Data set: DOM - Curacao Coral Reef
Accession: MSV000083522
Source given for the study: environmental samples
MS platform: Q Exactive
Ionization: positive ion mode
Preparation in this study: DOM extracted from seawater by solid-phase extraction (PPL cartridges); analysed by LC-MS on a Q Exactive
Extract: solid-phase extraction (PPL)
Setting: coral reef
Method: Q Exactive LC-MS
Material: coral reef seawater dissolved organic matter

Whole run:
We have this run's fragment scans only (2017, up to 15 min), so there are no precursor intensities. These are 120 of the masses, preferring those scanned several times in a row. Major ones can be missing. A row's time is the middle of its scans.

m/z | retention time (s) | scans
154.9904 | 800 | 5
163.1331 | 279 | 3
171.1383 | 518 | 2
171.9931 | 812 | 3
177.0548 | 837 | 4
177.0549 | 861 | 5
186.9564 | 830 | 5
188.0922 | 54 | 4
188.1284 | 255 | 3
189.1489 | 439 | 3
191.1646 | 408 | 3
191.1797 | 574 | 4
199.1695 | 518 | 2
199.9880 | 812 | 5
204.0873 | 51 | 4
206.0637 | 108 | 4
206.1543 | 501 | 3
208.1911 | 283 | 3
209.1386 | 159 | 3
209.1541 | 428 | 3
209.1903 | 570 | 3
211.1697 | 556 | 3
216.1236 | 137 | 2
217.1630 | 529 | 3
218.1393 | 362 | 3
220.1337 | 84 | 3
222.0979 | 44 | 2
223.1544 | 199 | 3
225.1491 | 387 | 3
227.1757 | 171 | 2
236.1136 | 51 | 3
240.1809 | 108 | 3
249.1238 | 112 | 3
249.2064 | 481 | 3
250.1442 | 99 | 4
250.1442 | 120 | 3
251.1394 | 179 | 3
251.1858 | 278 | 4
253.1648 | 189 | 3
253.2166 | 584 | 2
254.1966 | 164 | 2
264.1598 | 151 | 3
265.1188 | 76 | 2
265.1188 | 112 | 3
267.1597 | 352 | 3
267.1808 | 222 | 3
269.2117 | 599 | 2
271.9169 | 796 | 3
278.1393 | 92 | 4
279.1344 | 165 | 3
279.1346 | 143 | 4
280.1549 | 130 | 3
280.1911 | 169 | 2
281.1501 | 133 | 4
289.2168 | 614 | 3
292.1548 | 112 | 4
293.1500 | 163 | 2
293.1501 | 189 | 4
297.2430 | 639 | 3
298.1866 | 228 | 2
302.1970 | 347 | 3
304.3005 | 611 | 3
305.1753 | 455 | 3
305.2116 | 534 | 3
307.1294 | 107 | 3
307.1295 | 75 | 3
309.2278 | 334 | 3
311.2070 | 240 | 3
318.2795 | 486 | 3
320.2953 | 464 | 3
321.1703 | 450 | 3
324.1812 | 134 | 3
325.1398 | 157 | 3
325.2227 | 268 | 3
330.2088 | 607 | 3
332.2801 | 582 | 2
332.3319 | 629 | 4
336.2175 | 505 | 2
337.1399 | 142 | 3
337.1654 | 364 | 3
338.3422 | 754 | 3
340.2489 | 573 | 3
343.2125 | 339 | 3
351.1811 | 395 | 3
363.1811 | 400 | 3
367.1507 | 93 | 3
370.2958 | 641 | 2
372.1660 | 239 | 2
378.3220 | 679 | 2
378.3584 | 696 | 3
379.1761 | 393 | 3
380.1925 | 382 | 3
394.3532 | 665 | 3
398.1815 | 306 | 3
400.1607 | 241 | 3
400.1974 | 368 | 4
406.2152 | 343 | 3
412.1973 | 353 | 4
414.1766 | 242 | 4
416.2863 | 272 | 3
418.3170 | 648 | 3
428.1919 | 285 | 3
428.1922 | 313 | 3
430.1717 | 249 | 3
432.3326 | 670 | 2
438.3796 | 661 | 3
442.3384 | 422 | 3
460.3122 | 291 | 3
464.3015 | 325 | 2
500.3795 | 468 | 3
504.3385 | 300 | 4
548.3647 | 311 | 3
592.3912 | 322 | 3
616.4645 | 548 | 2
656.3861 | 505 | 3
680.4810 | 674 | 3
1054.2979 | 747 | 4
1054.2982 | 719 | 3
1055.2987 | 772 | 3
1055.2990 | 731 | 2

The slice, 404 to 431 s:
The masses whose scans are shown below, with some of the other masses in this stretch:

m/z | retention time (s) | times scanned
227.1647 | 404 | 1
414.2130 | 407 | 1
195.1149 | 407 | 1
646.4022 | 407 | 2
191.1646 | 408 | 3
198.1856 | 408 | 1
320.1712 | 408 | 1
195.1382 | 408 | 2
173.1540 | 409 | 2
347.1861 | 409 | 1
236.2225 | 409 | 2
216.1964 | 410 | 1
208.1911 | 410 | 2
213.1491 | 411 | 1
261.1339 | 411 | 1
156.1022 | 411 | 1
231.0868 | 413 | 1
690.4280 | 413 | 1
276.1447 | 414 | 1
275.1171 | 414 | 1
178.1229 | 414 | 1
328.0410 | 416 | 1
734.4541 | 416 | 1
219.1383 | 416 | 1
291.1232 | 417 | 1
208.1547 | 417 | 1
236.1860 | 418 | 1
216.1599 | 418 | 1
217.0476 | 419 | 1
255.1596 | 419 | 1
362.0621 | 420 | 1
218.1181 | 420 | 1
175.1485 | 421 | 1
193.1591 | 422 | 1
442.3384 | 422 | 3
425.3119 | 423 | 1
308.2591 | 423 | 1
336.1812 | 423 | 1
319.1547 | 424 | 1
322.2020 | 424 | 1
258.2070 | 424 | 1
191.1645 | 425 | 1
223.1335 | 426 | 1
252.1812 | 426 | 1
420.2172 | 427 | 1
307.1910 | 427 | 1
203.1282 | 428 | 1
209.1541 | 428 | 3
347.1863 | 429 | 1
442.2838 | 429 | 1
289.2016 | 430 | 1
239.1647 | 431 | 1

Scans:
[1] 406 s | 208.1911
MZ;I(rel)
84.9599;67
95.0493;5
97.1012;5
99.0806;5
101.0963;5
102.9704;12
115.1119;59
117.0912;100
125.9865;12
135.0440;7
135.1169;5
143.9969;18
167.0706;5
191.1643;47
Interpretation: C10H26NO3+; most likely C10H22O3 as [M+NH4]+. No structure assigned. Much of the strong signal is not assigned to this ion.

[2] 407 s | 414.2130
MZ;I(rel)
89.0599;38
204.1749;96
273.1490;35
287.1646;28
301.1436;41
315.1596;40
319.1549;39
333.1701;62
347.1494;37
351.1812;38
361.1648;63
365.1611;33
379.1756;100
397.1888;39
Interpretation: The ion is C20H32NO8+. Estimated probability 1.00.
Assigned peaks: 379.1756 = C20H27O7+; 365.1611 = C19H25O7+; 361.1648 = C20H25O6+; 351.1812 = C19H27O6+; 347.1494 = C19H23O6+; 333.1701 = C19H25O5+; 319.1549 = C18H23O5+; 315.1596 = C19H23O4+; 301.1436 = C18H21O4+; 287.1646 = C18H23O3+; 273.1490 = C17H21O3+; 204.1749 = C14H22N+; 89.0599 = C4H9O2+

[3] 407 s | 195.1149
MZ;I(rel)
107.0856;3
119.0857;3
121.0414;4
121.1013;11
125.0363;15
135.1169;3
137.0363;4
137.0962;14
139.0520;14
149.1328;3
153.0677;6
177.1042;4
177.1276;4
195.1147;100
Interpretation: [M+H]+ of C8H19O3P; a weak lead is Octylphosphonic acid, CCCCCCCCP(=O)(O)O or something close to it. Estimated probability 0.53.
Possible structures for C8H19O3P [M+H]+ (probability): Octylphosphonic acid, CCCCCCCCP(=O)(O)O: 0.12; other: 0.88
Assigned peaks: 195.1147 = precursor; 153.0677 = C5H14O3P+; 139.0520 = C4H12O3P+; 137.0363 = C4H10O3P+; 125.0363 = C3H10O3P+; 107.0856 = C8H11+

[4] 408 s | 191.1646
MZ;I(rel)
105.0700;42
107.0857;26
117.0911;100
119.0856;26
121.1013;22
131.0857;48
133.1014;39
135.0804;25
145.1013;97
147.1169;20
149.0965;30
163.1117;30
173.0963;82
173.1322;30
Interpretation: Appears at about the same time as scan 1, and together they fit one molecule, C10H22O3, as [M+NH4]+ there and [M+H]+ here. So this ion is probably C10H23O3+.

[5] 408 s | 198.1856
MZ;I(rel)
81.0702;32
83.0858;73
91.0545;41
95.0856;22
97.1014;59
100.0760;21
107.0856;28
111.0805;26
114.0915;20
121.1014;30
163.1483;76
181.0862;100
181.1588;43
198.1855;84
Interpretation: The ion is C12H24NO+. Estimated probability 1.00.
Assigned peaks: 198.1855 = precursor; 181.1588 = C12H21O+; 163.1483 = C12H19+; 121.1014 = C9H13+; 114.0915 = C6H12NO+; 111.0805 = C7H11O+; 107.0856 = C8H11+; 100.0760 = C5H10NO+; 97.1014 = C7H13+; 95.0856 = C7H11+; 91.0545 = C7H7+; 83.0858 = C6H11+; 81.0702 = C6H9+

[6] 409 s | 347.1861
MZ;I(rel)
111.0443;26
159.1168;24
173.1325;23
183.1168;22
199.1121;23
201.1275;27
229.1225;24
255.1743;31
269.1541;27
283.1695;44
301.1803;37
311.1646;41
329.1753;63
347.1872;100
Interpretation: The ion is C20H27O5+. Estimated probability 1.00.
Assigned peaks: 347.1872 = precursor; 329.1753 = C20H25O4+; 311.1646 = C20H23O3+; 301.1803 = C19H25O3+; 283.1695 = C19H23O2+; 269.1541 = C18H21O2+; 255.1743 = C18H23O+; 229.1225 = C15H17O2+; 201.1275 = C14H17O+; 199.1121 = C14H15O+; 183.1168 = C14H15+; 173.1325 = C13H17+; 159.1168 = C12H15+; 111.0443 = C6H7O2+

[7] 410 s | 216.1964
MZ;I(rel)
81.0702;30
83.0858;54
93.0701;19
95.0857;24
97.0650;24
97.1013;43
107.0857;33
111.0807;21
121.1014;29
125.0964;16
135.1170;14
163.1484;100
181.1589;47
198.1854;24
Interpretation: The ion is C12H26NO2+. Estimated probability 1.00.
Assigned peaks: 198.1854 = C12H24NO+; 181.1589 = C12H21O+; 163.1484 = C12H19+; 135.1170 = C10H15+; 121.1014 = C9H13+; 111.0807 = C7H11O+; 107.0857 = C8H11+; 97.1013 = C7H13+; 97.0650 = C6H9O+; 95.0857 = C7H11+; 93.0701 = C7H9+; 83.0858 = C6H11+; 81.0702 = C6H9+

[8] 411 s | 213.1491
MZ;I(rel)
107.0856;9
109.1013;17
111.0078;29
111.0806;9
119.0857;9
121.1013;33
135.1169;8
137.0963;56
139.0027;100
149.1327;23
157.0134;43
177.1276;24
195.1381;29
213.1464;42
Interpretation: C12H21O3+; most likely C12H20O3 as [M+H]+. No structure assigned. Estimated probability 0.87.
Assigned peaks: 213.1464 = precursor; 195.1381 = C12H19O2+; 177.1276 = C12H17O+; 149.1327 = C11H17+; 137.0963 = C9H13O+; 135.1169 = C10H15+; 121.1013 = C9H13+; 119.0857 = C9H11+; 111.0806 = C7H11O+; 109.1013 = C8H13+; 107.0856 = C8H11+

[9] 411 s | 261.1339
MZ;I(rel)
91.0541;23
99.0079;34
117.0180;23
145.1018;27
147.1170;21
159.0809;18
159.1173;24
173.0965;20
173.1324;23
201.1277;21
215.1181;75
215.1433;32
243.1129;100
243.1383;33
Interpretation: Tentative composition C12H21O6+. The call may need more than this one scan.

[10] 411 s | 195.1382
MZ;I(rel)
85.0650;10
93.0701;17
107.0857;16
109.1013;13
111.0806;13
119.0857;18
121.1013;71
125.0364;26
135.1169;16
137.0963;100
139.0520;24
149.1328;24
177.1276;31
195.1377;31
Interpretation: Appears at about the same time as scan 8, and the two masses fit one molecule, C12H20O3, as [M+H]+ there and [M+H-H2O]+ here. That would make the ion C12H19O2+.
Assigned peaks: 195.1377 = precursor; 177.1276 = C12H17O+; 149.1328 = C11H17+; 137.0963 = C9H13O+; 135.1169 = C10H15+; 121.1013 = C9H13+; 119.0857 = C9H11+; 111.0806 = C7H11O+; 109.1013 = C8H13+; 107.0857 = C8H11+; 93.0701 = C7H9+; 85.0650 = C5H9O+

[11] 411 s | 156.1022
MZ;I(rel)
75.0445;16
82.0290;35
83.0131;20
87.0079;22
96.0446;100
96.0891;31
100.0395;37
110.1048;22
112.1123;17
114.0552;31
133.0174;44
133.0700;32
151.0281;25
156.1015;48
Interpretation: C8H14NO2+; most likely C8H13NO2 as [M+H]+. No structure assigned. Estimated probability 0.86.
Assigned peaks: 156.1015 = precursor; 114.0552 = C5H8NO2+; 112.1123 = C7H14N+; 100.0395 = C4H6NO2+; 96.0446 = C5H6NO+; 83.0131 = C4H3O2+; 82.0290 = C4H4NO+; 75.0445 = C3H7O2+

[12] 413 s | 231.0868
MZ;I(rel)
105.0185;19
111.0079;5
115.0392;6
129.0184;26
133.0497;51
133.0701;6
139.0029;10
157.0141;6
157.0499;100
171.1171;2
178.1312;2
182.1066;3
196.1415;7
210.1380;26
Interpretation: C10H15O6+; most likely C10H14O6 as [M+H]+. No structure assigned. A better scan would help confirm this. Estimated probability 0.72.
Possible structures (probability): 5-ethoxy-3-ethoxycarbonyl-3-hydroxy-5-oxopentanoic acid, CCOC(=O)CC(O)(CC(=O)O)C(=O)OCC as [M+H-H2O]+: 0.07; CCOC(=O)CC(=O)CC(=O)C(=O)OCC as [M+H]+ (in silico): 0.05; CCOC(=O)CC(O)(CC(=O)OCC)C(=O)O as [M+H-H2O]+: 0.04; other: 0.84
Assigned peaks: 157.0499 = C7H9O4+; 157.0141 = C6H5O5+; 133.0497 = C5H9O4+; 129.0184 = C5H5O4+; 115.0392 = C5H7O3+; 111.0079 = C5H3O3+; 105.0185 = C3H5O4+

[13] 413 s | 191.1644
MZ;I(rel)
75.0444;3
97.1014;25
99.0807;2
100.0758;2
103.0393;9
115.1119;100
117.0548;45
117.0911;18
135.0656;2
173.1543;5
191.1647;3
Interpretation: Appears at about the same time as scan 1, and together they fit one molecule, C10H22O3, as [M+NH4]+ there and [M+H]+ here. The ion is then C10H23O3+.
Assigned peaks: 191.1647 = precursor; 173.1543 = C10H21O2+; 117.0911 = C6H13O2+; 115.1119 = C7H15O+; 97.1014 = C7H13+

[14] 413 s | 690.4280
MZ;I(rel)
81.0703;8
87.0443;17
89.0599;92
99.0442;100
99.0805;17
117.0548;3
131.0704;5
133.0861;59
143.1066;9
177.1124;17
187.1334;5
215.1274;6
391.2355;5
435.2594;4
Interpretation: C31H64NO15+; most likely C31H60O15 as [M+NH4]+. No structure assigned. Estimated probability 0.99. Class: Organooxygen compounds.
Possible structures for C31H60O15 [M+NH4]+ (probability): C#CCOCCOCCOCCOCCOCCOCCOCCOCCOCCOCCOCCOCCOCCOCCO: 0.19; C=CC(=O)OCCOCCOCCOCCOCCOCCOCCOCCOCCOCCOCCOCCOCCOCC: 0.06; other: 0.75
Assigned peaks: 215.1274 = C11H19O4+; 187.1334 = C10H19O3+; 177.1124 = C8H17O4+; 143.1066 = C8H15O2+; 133.0861 = C6H13O3+; 131.0704 = C6H11O3+; 99.0805 = C6H11O+; 99.0442 = C5H7O2+; 89.0599 = C4H9O2+; 87.0443 = C4H7O2+; 81.0703 = C6H9+

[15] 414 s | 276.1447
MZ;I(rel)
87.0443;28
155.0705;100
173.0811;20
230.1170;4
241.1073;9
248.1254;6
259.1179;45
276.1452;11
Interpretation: The ion is C12H22NO6+. Estimated probability 1.00.
Assigned peaks: 276.1452 = precursor; 259.1179 = C12H19O6+; 241.1073 = C12H17O5+; 173.0811 = C8H13O4+; 155.0705 = C8H11O3+; 87.0443 = C4H7O2+

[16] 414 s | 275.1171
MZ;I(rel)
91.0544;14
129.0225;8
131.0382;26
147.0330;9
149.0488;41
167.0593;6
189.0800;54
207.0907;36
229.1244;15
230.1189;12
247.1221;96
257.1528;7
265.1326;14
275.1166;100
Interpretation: Reads as calcium adduct ion (CaC12H22NO2Na+). Estimated probability 0.63.

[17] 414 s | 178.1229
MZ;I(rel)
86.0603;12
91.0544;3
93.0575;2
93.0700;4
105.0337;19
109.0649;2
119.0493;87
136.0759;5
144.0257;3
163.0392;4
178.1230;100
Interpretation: C11H16NO+; most likely C11H15NO as [M+H]+. No structure assigned. Estimated probability 0.99.
Assigned peaks: 178.1230 = precursor; 136.0759 = C8H10NO+; 119.0493 = C8H7O+; 105.0337 = C7H5O+; 93.0700 = C7H9+; 86.0603 = C4H8NO+

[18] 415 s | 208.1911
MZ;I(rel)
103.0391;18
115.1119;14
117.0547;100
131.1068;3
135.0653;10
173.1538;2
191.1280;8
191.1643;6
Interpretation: C10H26NO3+; most likely C10H22O3 as [M+NH4]+. No structure assigned. Much of the strong signal is not assigned to this ion.

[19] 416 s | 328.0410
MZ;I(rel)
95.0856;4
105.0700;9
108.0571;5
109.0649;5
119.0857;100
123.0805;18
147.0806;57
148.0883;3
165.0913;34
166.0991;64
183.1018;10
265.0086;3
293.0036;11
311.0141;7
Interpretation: Ranked ion formulas (unconfirmed): C14H15ClNO4S+ 0.42. Losses from the precursor: H2O + NH3 to 293.0036. Low-mass fragments fit 123.0805 C8H11O+, 119.0857 C9H11+, 105.0700 C8H9+.

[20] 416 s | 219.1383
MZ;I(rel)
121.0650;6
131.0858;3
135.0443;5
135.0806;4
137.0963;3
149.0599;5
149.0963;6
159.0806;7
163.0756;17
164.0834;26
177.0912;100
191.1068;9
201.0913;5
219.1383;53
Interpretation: The ion is C14H19O2+. Estimated probability 0.99.
Assigned peaks: 219.1383 = precursor; 191.1068 = C12H15O2+; 177.0912 = C11H13O2+; 164.0834 = C10H12O2+•; 163.0756 = C10H11O2+; 159.0806 = C11H11O+; 149.0963 = C10H13O+; 149.0599 = C9H9O2+; 135.0443 = C8H7O2+; 121.0650 = C8H9O+

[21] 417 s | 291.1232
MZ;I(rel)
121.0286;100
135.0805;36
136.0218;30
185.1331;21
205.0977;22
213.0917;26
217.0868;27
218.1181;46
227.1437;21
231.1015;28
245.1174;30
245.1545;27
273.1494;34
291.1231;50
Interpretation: C16H19O5+; most likely C16H18O5 as [M+H]+. No structure assigned. Estimated probability 0.81.
Assigned peaks: 291.1231 = precursor; 245.1174 = C15H17O3+; 231.1015 = C14H15O3+; 217.0868 = C13H13O3+; 213.0917 = C14H13O2+; 185.1331 = C14H17+; 135.0805 = C9H11O+; 121.0286 = C7H5O2+

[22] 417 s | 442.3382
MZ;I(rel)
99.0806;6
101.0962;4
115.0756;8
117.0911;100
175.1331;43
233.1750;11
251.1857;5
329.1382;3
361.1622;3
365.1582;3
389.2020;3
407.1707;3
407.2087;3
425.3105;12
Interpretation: Likely PPG (7), CC(O)COC(C)COC(C)COC(C)COC(C)COC(C)COC(C)CO (C21H44O8, [M+NH4]+). Estimated probability 0.74.
Possible structures for C21H44O8 [M+NH4]+ (probability): PPG (7), CC(O)COC(C)COC(C)COC(C)COC(C)COC(C)COC(C)CO: 0.74; CC(O)COCC(C)OCC(C)OCC(C)OCC(C)OCC(C)OCC(C)O: 0.04; other: 0.22
Assigned peaks: 425.3105 = C21H45O8+; 251.1857 = C12H27O5+; 233.1750 = C12H25O4+; 175.1331 = C9H19O3+; 117.0911 = C6H13O2+; 115.0756 = C6H11O2+; 101.0962 = C6H13O+; 99.0806 = C6H11O+

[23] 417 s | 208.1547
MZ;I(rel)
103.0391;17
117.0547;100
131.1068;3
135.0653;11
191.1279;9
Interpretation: C9H22NO4+; most likely C9H18O4 as [M+NH4]+. No structure assigned. Much of the strong signal is not assigned to this ion.

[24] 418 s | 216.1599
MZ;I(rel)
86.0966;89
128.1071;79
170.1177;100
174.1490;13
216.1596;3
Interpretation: Best structure, with high confidence: Ethyl 3-(N-butylacetamido)propionate, CCCCN(CCC(=O)OCC)C(C)=O (C11H21NO3, [M+H]+). Estimated probability 0.96.
Possible structures for C11H21NO3 [M+H]+ (probability): Ethyl 3-(N-butylacetamido)propionate, CCCCN(CCC(=O)OCC)C(C)=O: 0.96; other: 0.04
Assigned peaks: 216.1596 = precursor; 174.1490 = C9H20NO2+; 170.1177 = C9H16NO2+; 128.1071 = C7H14NO+ from *CN(CCCC)C(C)=O; 86.0966 = C5H12N+

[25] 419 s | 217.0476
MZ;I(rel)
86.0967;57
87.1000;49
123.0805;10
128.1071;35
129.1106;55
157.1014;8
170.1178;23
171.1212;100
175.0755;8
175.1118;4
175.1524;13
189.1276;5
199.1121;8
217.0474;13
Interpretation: Unassigned.

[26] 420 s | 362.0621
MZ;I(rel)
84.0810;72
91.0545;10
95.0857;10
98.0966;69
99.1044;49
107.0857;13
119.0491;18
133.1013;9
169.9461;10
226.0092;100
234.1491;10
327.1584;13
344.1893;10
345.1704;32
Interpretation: Ranked ion formulas (unconfirmed): C11H18NNaO9P+ 0.24. Low-mass fragments fit 133.1013 C10H13+, 107.0857 C8H11+, 98.0966 C6H12N+, 95.0857 C7H11+, 91.0545 C7H7+, 84.0810 C5H10N+. Often a marker: 84.0810 (lysine or pipecolate immonium); isomers are possible.

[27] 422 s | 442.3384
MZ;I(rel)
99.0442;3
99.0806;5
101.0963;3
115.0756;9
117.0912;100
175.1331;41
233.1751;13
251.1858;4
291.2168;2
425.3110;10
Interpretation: Likely PPG (7), CC(O)COC(C)COC(C)COC(C)COC(C)COC(C)COC(C)CO (C21H44O8, [M+NH4]+). Estimated probability 0.76.
Possible structures for C21H44O8 [M+NH4]+ (probability): PPG (7), CC(O)COC(C)COC(C)COC(C)COC(C)COC(C)COC(C)CO: 0.76; CC(O)COCC(C)OCC(C)OCC(C)OCC(C)OCC(C)OCC(C)O: 0.04; other: 0.20
Assigned peaks: 425.3110 = C21H45O8+; 233.1751 = C12H25O4+; 175.1331 = C9H19O3+; 117.0912 = C6H13O2+; 115.0756 = C6H11O2+; 99.0806 = C6H11O+

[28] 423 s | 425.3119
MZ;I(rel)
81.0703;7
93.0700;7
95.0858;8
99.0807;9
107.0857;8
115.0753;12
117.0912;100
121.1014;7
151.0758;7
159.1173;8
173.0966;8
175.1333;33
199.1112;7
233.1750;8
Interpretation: Comes out with scan 22, and together they fit one molecule, C21H44O8, as [M+NH4]+ there and [M+H]+ here. Likely PPG (7), CC(O)COC(C)COC(C)COC(C)COC(C)COC(C)COC(C)CO or a close isomer (C21H44O8, [M+H]+). Estimated probability 0.78.
Possible structures for C21H44O8 [M+H]+ (probability): PPG (7), CC(O)COC(C)COC(C)COC(C)COC(C)COC(C)COC(C)CO: 0.29; CC(O)COCC(C)OCC(C)OCC(C)OCC(C)OCC(C)OCC(C)O: 0.05; OCCCOCCCOCCCOCCCOCCCOCCCOCCCO: 0.04; other: 0.62
Assigned peaks: 233.1750 = C12H25O4+; 199.1112 = C14H15O+; 175.1333 = C9H19O3+; 173.0966 = C12H13O+; 159.1173 = C12H15+; 151.0758 = C9H11O2+; 121.1014 = C9H13+; 117.0912 = C6H13O2+; 115.0753 = C6H11O2+; 107.0857 = C8H11+; 99.0807 = C6H11O+; 95.0858 = C7H11+; 93.0700 = C7H9+; 81.0703 = C6H9+

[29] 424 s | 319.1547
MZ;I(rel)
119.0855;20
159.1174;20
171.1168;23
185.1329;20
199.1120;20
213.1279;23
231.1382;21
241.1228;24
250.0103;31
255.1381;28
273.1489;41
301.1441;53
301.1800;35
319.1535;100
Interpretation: C18H23O5+; most likely C18H22O5 as [M+H]+. No structure assigned. Estimated probability 0.87.
Assigned peaks: 319.1535 = precursor; 301.1441 = C18H21O4+; 273.1489 = C17H21O3+; 255.1381 = C17H19O2+; 241.1228 = C16H17O2+; 231.1382 = C15H19O2+; 213.1279 = C15H17O+; 199.1120 = C14H15O+; 185.1329 = C14H17+; 171.1168 = C13H15+; 159.1174 = C12H15+; 119.0855 = C9H11+

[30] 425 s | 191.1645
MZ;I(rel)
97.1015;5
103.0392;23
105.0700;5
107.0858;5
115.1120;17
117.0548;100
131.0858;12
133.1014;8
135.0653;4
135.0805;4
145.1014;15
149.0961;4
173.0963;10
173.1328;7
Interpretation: Tentative composition C10H23O3+. Much of the strong signal is not assigned to this ion.

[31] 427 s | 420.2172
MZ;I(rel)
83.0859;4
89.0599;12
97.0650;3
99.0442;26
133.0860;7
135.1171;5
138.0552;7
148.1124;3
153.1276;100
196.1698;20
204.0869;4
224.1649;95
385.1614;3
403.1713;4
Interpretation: Ranked ion formulas (unconfirmed): C26H30NO4+ 0.74; C18H34N3O6S+ 0.20. If C26H30NO4+: fragment formulas: 224.1649 C13H22NO2+, 196.1698 C12H22NO+, 153.1276 C10H17O+, 138.0552 C7H8NO2+, 135.1171 C10H15+, 99.0442 C5H7O2+, 83.0859 C6H11+.

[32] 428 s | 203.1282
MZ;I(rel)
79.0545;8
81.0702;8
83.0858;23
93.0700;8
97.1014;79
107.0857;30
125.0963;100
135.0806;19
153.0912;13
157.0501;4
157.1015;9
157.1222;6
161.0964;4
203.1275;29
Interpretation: [M+H]+ of C10H18O4; a weak lead is COC(=O)CCCCCCCC(=O)O or something close to it. Estimated probability 0.51.
Possible structures for C10H18O4 [M+H]+ (probability): COC(=O)CCCCCCCC(=O)O: 0.47; Sebacic acid, O=C(O)CCCCCCCCC(=O)O: 0.09; other: 0.44
Assigned peaks: 203.1275 = precursor; 157.1222 = C9H17O2+; 153.0912 = C9H13O2+; 135.0806 = C9H11O+; 125.0963 = C8H13O+; 107.0857 = C8H11+; 97.1014 = C7H13+; 93.0700 = C7H9+; 83.0858 = C6H11+; 81.0702 = C6H9+; 79.0545 = C6H7+

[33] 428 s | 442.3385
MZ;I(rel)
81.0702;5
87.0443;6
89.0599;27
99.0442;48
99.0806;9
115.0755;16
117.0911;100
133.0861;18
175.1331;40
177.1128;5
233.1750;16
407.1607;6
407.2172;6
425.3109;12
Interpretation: [M+NH4]+ of C21H44O8; a weak lead is PPG (7), CC(O)COC(C)COC(C)COC(C)COC(C)COC(C)COC(C)CO or something close to it. Estimated probability 0.56.
Possible structures for C21H44O8 [M+NH4]+ (probability): PPG (7), CC(O)COC(C)COC(C)COC(C)COC(C)COC(C)COC(C)CO: 0.08; OCCCOCCCOCCCOCCCOCCCOCCCOCCCO: 0.03; other: 0.89
Assigned peaks: 425.3109 = C21H45O8+; 233.1750 = C12H25O4+; 177.1128 = C8H17O4+; 175.1331 = C9H19O3+; 133.0861 = C6H13O3+; 117.0911 = C6H13O2+; 115.0755 = C6H11O2+; 99.0806 = C6H11O+; 99.0442 = C5H7O2+; 89.0599 = C4H9O2+; 87.0443 = C4H7O2+; 81.0702 = C6H9+

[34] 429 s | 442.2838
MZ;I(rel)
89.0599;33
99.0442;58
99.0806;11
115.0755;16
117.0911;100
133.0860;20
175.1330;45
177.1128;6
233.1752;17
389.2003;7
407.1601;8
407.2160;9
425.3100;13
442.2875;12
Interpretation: Ranked ion formulas (unconfirmed): C20H44NO7S+ 0.10. Low-mass fragments fit 133.0860 C6H13O3+, 117.0911 C6H13O2+, 115.0755 C6H11O2+, 99.0806 C6H11O+, 99.0442 C5H7O2+, 89.0599 C4H9O2+. Often a marker: 133.0860 (polyethylene glycol unit), 89.0599 (polyethylene glycol unit); isomers are possible.

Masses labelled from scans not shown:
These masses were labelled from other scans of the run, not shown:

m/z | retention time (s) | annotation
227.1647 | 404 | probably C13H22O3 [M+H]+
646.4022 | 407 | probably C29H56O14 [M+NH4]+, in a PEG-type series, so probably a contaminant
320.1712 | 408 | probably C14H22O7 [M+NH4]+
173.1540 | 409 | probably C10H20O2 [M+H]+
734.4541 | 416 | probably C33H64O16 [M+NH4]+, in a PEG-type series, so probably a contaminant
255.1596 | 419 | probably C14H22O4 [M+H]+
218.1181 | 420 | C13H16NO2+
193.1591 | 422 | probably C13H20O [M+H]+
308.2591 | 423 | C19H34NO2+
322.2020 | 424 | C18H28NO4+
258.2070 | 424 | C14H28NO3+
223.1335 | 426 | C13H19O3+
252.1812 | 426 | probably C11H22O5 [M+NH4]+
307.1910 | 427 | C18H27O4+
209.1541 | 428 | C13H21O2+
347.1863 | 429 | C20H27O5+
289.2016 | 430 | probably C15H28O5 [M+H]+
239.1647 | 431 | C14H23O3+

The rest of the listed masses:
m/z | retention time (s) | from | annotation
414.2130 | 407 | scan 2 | C20H32NO8+
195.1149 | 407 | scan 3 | tentatively Octylphosphonic acid or an isomer, C8H19O3P [M+H]+, usually a lab contaminant
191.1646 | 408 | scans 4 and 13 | probably C10H22O3 [M+H]+
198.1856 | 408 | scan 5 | C12H24NO+
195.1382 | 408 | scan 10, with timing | probably [M+H-H2O]+ of the molecule that gives 213.1491 (C12H20O3)
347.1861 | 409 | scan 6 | C20H27O5+
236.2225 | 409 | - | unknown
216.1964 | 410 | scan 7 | C12H26NO2+
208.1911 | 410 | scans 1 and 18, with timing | probably [M+NH4]+ of the molecule that gives 191.1646 (C10H22O3)
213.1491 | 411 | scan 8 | probably C12H20O3 [M+H]+
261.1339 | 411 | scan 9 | tentatively C12H21O6+
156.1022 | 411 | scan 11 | probably C8H13NO2 [M+H]+
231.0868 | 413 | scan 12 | probably C10H14O6 [M+H]+
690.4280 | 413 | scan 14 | probably C31H60O15 [M+NH4]+, in a PEG-type series, so probably a contaminant
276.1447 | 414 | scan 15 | C12H22NO6+
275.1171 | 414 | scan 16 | probably a calcium adduct ion
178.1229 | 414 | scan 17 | probably C11H15NO [M+H]+
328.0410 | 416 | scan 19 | unknown
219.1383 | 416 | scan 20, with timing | probably [M+H-2H2O]+ of the molecule that gives 255.1596 (C14H22O4)
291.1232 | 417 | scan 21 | probably C16H18O5 [M+H]+
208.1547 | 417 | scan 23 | probably C9H18O4 [M+NH4]+ (the spectrum may be mixed)
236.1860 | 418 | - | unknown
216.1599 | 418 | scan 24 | Ethyl 3-(N-butylacetamido)propionate, C11H21NO3 [M+H]+
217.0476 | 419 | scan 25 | unknown
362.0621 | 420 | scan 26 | unknown
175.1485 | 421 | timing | probably [M+H-H2O]+ of the molecule that gives 193.1591 (C13H20O)
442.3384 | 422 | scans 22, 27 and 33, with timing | probably [M+NH4]+ of the molecule that gives 425.3119 (likely PPG (7) or an isomer), usually a lab contaminant
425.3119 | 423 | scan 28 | likely PPG (7) or an isomer, C21H44O8 [M+H]+, usually a lab contaminant
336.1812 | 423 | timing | probably [M+NH4]+ of the molecule that gives 319.1547 (C18H22O5)
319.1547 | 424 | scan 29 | probably C18H22O5 [M+H]+
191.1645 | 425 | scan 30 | tentatively C10H23O3+ (the spectrum may be mixed)
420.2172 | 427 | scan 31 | unknown
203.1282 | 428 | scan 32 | tentatively COC(=O)CCCCCCCC(=O)O or an isomer, C10H18O4 [M+H]+
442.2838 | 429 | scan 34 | unknown

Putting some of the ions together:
- At 408 s, 2 masses probably come from one molecule, C10H22O3: 191.1646 [M+H]+ and 208.1911 [M+NH4]+.
- At 411 s, 2 masses probably come from one molecule, C12H20O3: 213.1491 [M+H]+ and 195.1382 [M+H-H2O]+.
- At 419 s, 2 masses probably come from one molecule, C14H22O4: 255.1596 [M+H]+ and 219.1383 [M+H-2H2O]+.
- At 422 s, 2 masses probably come from one molecule, C13H20O: 193.1591 [M+H]+ and 175.1485 [M+H-H2O]+.
- At 423 s, 2 masses probably come from one molecule, likely PPG (7) or an isomer (C21H44O8), usually a lab contaminant: 425.3119 [M+H]+ and 442.3384 [M+NH4]+.
- At 424 s, 2 masses probably come from one molecule, C18H22O5: 319.1547 [M+H]+ and 336.1812 [M+NH4]+.